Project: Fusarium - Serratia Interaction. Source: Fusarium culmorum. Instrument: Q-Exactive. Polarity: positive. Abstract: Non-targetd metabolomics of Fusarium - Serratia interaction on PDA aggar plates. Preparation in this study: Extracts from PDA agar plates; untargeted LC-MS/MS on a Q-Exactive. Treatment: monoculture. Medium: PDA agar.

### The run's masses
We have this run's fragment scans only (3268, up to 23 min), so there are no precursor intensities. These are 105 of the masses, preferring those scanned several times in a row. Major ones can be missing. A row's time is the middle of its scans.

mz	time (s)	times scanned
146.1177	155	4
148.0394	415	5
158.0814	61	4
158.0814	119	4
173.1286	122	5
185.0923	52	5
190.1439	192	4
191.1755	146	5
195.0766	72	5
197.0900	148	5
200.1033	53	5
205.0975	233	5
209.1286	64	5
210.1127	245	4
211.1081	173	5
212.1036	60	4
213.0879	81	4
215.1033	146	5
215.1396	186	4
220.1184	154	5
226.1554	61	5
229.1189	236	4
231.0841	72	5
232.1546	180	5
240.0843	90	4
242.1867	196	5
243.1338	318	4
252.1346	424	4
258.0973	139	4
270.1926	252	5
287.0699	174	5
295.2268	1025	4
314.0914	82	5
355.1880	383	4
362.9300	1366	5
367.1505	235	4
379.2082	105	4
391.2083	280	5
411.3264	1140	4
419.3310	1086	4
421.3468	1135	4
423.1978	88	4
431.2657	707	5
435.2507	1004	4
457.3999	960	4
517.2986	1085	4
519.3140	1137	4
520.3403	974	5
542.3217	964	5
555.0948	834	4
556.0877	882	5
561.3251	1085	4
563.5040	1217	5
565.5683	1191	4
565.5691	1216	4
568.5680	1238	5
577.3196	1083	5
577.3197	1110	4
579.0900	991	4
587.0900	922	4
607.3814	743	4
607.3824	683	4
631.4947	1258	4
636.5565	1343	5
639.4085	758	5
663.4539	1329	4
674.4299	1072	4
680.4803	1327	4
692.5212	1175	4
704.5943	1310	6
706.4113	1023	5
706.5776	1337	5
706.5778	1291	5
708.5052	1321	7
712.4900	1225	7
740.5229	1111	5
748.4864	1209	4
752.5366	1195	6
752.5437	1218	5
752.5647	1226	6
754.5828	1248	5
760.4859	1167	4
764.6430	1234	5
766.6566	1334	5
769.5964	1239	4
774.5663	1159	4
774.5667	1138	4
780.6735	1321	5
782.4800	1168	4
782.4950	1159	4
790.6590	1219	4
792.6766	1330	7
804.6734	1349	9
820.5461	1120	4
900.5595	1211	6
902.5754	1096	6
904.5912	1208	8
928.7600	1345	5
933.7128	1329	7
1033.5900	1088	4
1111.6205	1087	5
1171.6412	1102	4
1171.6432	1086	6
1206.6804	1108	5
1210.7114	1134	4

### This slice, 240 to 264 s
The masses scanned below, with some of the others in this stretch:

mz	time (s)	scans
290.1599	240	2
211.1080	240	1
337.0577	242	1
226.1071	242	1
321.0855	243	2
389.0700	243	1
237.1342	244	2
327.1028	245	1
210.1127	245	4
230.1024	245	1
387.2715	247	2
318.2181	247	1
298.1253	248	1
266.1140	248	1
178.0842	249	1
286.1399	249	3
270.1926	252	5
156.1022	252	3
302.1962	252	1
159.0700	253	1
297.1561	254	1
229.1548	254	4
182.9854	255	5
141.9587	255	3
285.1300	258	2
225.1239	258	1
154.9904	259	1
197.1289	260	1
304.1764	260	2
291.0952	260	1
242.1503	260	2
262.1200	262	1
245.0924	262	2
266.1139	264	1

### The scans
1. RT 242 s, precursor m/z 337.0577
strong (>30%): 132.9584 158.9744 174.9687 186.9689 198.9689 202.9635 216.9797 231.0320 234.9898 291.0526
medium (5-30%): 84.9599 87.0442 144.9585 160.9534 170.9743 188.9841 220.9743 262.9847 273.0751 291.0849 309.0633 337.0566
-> Reads as inorganic or metal-containing ion. (p = 0.80)

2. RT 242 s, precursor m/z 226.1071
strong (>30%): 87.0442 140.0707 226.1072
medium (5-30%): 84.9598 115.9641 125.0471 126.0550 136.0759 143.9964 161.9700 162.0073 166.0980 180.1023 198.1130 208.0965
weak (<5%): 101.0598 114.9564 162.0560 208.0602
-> Likely formula C11H15NO4 ([M+H]+, ion C11H16NO4+). (p = 0.86).
Peaks:
87.0442 C4H7O2+
101.0598 C5H9O2+
126.0550 C6H8NO2+
136.0759 C8H10NO+ loss of C3H6O3
140.0707 C7H10NO2+ loss of C4H6O2
180.1023 C10H14NO2+ loss of CH2O2
198.1130 C10H16NO3+ loss of CO
208.0965 C11H14NO3+ loss of H2O
226.1072 precursor

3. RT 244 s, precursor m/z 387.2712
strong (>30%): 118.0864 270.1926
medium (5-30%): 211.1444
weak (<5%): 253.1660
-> Tentative composition C17H35N6O4+. (p = 0.64).
Peaks:
118.0864 C5H12NO2+
211.1444 C11H19N2O2+
270.1926 C12H24N5O2+

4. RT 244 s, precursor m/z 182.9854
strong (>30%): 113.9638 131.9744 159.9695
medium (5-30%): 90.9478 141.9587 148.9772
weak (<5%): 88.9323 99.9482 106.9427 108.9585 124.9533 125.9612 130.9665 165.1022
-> Reads as iron adduct ion (FeC5H7N2O2+). (p = 0.91)

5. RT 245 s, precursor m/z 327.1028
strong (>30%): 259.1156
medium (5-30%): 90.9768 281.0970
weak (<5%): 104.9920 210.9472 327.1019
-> Tentative composition C17H20NaO3S+. This ion alone may not settle the call. (p = 0.69).
Peaks:
259.1156 C16H19OS+ loss of CHNaO2
281.0970 C16H18NaOS+ loss of CH2O2
327.1019 precursor

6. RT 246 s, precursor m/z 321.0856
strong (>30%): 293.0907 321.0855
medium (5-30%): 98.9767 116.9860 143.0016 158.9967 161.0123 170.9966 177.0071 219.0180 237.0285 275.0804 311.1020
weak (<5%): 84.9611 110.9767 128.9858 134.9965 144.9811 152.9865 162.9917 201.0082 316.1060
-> Reads as metal adduct ion. (p = 0.86)

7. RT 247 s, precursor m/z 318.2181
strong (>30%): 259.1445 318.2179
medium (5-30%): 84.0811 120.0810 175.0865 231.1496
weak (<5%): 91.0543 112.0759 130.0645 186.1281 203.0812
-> Losses from the precursor: C3H9N to 259.1445. Ranked ion formulas (unconfirmed): C18H28N3O2+ 0.89. If right, neutral C18H27N3O2, [M+H]+. Under C18H28N3O2+: fragment formulas: 259.1445 C15H19N2O2+, 231.1496 C14H19N2O+, 203.0812 C11H11N2O2+, 175.0865 C10H11N2O+, 120.0810 C8H10N+, 91.0543 C7H7+, 84.0811 C5H10N+. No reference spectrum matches.

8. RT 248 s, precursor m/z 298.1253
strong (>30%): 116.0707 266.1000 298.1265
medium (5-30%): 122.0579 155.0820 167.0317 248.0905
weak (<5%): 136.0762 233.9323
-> Tentative composition C12H21NNaO6+. (p = 0.52).
Peaks:
116.0707 C5H10NO2+
122.0579 C5H9NNaO+
136.0762 C8H10NO+
167.0317 C6H8NaO4+
266.1000 C11H17NNaO5+ loss of CH4O
298.1265 precursor

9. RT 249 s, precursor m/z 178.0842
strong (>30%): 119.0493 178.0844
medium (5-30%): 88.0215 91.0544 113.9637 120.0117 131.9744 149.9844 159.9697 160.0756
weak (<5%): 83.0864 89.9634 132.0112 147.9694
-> Composition C8H13NNaO2+; not identified further. This ion alone may not settle the call.

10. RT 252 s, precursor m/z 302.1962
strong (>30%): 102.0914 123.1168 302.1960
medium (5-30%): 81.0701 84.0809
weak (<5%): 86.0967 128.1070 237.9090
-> Tentatively CC1(C)CC(OC(=O)CCC(=O)O)CC(C)(C)N1CCO (C15H27NO5, [M+H]+). (p = 0.55).
Peaks:
81.0701 C6H9+
84.0809 C5H10N+
102.0914 C5H12NO+
123.1168 C9H15+
302.1960 precursor
Possible structures for C15H27NO5 [M+H]+ (probability):
CC1(C)CC(OC(=O)CCC(=O)O)CC(C)(C)N1CCO: 0.55
CC1(C)CC(O)CC(C)(C)N1CCOC(=O)CCC(=O)O: 0.07
CCON1C(C)(C)CC(OC(=O)CCC(=O)O)CC1(C)C: 0.03
something else: 0.35

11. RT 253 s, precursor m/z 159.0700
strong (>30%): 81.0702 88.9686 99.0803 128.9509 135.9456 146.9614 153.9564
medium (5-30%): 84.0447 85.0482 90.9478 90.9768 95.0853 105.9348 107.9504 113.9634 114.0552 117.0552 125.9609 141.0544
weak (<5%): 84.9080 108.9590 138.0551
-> Reads as inorganic or metal-containing ion. (p = 0.80)

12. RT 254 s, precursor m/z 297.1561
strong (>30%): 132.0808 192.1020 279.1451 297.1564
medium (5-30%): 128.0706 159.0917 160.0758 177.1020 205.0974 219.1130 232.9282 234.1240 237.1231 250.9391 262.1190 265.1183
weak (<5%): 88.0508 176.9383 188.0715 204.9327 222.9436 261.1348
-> Losses from the precursor: H2O to 279.1451, H2O + NH3 to 262.1190. Ranked ion formulas (unconfirmed): C13H21N4O4+ 0.88. If right, neutral C13H20N4O4, [M+H]+. Under C13H21N4O4+: assigned ions: 279.1451 C13H19N4O3+, 262.1190 C13H16N3O3+, 261.1348 C13H17N4O2+, 237.1231 C12H17N2O3+, 234.1240 C12H16N3O2+, 219.1130 C12H15N2O2+, 205.0974 C11H13N2O2+, 192.1020 C11H14NO2+, 188.0715 C11H10NO2+, 177.1020 C10H13N2O+, 160.0758 C10H10NO+, 159.0917 C10H11N2+, 132.0808 C9H10N+, 128.0706 C6H10NO2+. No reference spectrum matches.

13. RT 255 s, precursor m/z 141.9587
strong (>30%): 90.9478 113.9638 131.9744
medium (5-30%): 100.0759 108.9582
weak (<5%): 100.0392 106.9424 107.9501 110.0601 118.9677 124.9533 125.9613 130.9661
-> Reads as inorganic or metal-containing ion. (p = 0.80)

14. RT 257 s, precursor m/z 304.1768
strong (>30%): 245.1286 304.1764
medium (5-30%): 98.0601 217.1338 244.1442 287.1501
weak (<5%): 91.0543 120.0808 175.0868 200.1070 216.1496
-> Likely N=C(N)NCCCC1NC(=O)C(Cc2ccccc2)NC1=O or a close isomer (C15H21N5O2, [M+H]+). (p = 0.75). Class: Carboxylic acids and derivatives.
Peaks:
98.0601 C5H8NO+
120.0808 C8H10N+
200.1070 C13H14NO+
217.1338 C13H17N2O+ loss of C2H5N3O
244.1442 C14H18N3O+ loss of CH4N2O
245.1286 C14H17N2O2+ loss of CH5N3
287.1501 C15H19N4O2+ loss of NH3
304.1764 precursor

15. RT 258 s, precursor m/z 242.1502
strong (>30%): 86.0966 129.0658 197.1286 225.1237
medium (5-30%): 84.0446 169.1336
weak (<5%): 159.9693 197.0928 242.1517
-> Tentatively CC(C)CC1NC(=O)C(CCC(N)=O)NC1=O or a related isomer (C11H19N3O3, [M+H]+). (p = 0.63). Class: Carboxylic acids and derivatives.
Peaks:
84.0446 C4H6NO+
86.0966 C5H12N+
129.0658 C5H9N2O2+
169.1336 C9H17N2O+ loss of C2H3NO2
197.1286 C10H17N2O2+ loss of CH3NO
225.1237 C11H17N2O3+ loss of NH3
242.1517 precursor

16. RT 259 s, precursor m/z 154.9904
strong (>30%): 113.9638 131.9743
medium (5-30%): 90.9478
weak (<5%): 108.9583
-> Reads as inorganic or metal-containing ion. (p = 0.80)

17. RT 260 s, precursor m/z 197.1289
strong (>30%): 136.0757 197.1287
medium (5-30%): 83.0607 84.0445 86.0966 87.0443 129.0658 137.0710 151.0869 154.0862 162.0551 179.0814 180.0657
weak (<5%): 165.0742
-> Tentative composition C10H17N2O2+. (p = 0.83).
Peaks:
83.0607 C4H7N2+
84.0445 C4H6NO+
86.0966 C5H12N+
87.0443 C4H7O2+
129.0658 C5H9N2O2+ loss of C5H8
136.0757 C8H10NO+ loss of C2H7NO
137.0710 C7H9N2O+ loss of C3H8O
151.0869 C8H11N2O+ loss of C2H6O
154.0862 C8H12NO2+ loss of C2H5N
197.1287 precursor
Possible structures (probability):
4-amino-5-(cyclopentylamino)-5-oxopentanoic acid, NC(CCC(=O)O)C(=O)NC1CCCC1 as [M+H-H2O]+: 0.07
Fasoracetam, O=C1CCC(C(=O)N2CCCCC2)N1 as [M+H]+: 0.05
something else: 0.88

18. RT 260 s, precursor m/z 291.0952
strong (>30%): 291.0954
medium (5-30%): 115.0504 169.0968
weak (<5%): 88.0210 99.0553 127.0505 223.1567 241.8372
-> Tentative composition C12H16N2NaO5+. This ion alone may not settle the call. (p = 0.89).
Peaks:
99.0553 C4H7N2O+
115.0504 C4H7N2O2+
127.0505 C5H7N2O2+
169.0968 C8H13N2O2+
291.0954 precursor

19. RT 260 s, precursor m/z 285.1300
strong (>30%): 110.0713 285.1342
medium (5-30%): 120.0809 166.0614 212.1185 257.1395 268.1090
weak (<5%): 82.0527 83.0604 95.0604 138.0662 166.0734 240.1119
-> Small ions: 110.0713 C5H8N3+, 83.0604 C4H7N2+. Formula: undetermined. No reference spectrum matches.

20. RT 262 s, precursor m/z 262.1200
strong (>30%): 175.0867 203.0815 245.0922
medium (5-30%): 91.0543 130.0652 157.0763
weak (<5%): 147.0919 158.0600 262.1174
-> Composition C13H16N3O3+; not identified further. (p = 1.00).
Peaks:
91.0543 C7H7+
130.0652 C9H8N+
157.0763 C10H9N2+
158.0600 C10H8NO+
175.0867 C10H11N2O+ loss of C3H5NO2
203.0815 C11H11N2O2+ loss of C2H5NO
245.0922 C13H13N2O3+ loss of NH3
262.1174 precursor

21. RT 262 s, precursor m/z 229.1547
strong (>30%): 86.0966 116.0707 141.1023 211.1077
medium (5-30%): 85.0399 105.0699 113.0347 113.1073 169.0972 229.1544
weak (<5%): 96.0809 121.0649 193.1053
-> Likely formula C11H20N2O3 ([M+H]+, ion C11H21N2O3+). (p = 0.93).
Peaks:
85.0399 C3H5N2O+
86.0966 C5H12N+
105.0699 C8H9+
113.0347 C4H5N2O2+
113.1073 C6H13N2+
116.0707 C5H10NO2+
141.1023 C7H13N2O+ loss of C4H8O2
169.0972 C8H13N2O2+ loss of C3H8O
229.1544 precursor

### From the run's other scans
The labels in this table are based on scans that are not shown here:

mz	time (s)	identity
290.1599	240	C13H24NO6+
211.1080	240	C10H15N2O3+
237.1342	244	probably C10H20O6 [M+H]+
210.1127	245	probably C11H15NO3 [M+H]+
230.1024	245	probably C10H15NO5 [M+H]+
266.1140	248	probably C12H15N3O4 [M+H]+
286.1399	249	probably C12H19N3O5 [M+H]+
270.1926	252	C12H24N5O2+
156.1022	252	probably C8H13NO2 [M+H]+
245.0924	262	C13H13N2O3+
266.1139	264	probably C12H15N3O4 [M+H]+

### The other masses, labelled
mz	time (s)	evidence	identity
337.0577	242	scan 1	probably an inorganic or metal-containing ion
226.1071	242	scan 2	probably C11H15NO4 [M+H]+
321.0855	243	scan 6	probably a metal adduct ion
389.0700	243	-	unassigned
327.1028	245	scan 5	tentatively C17H20NaO3S+
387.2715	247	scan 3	tentatively C17H35N6O4+
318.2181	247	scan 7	unassigned
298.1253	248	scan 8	tentatively C12H21NNaO6+
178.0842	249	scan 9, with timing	probably [M+Na]+ of the molecule that gives 156.1022 (C8H13NO2)
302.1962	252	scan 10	tentatively CC1(C)CC(OC(=O)CCC(=O)O)CC(C)(C)N1CCO, C15H27NO5 [M+H]+, usually a lab contaminant
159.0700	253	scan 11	probably an inorganic or metal-containing ion
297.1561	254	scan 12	unassigned
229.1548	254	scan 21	probably C11H20N2O3 [M+H]+
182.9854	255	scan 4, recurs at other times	probably an iron adduct ion (perhaps background, or a peak's tail)
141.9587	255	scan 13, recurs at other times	probably an inorganic or metal-containing ion (perhaps background, or a peak's tail)
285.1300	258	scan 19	unassigned
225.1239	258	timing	probably [M+H-NH3]+ of the molecule that gives 242.1503 (tentatively CC(C)CC1NC(=O)C(CCC(N)=O)NC1=O or an isomer)
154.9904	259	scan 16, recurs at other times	probably an inorganic or metal-containing ion (perhaps background, or a peak's tail)
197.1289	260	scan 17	tentatively C10H17N2O2+
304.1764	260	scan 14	likely N=C(N)NCCCC1NC(=O)C(Cc2ccccc2)NC1=O or an isomer, C15H21N5O2 [M+H]+
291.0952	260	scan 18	tentatively C12H16N2NaO5+
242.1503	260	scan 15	tentatively CC(C)CC1NC(=O)C(CCC(N)=O)NC1=O or an isomer, C11H19N3O3 [M+H]+
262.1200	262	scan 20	C13H16N3O3+

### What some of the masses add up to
- At 252 s, 2 masses probably come from one molecule, C8H13NO2: 156.1022 [M+H]+ and 178.0842 [M+Na]+.
- At 260 s, 2 masses probably come from one molecule, tentatively CC(C)CC1NC(=O)C(CCC(N)=O)NC1=O or an isomer (C11H19N3O3): 242.1503 [M+H]+ and 225.1239 [M+H-NH3]+.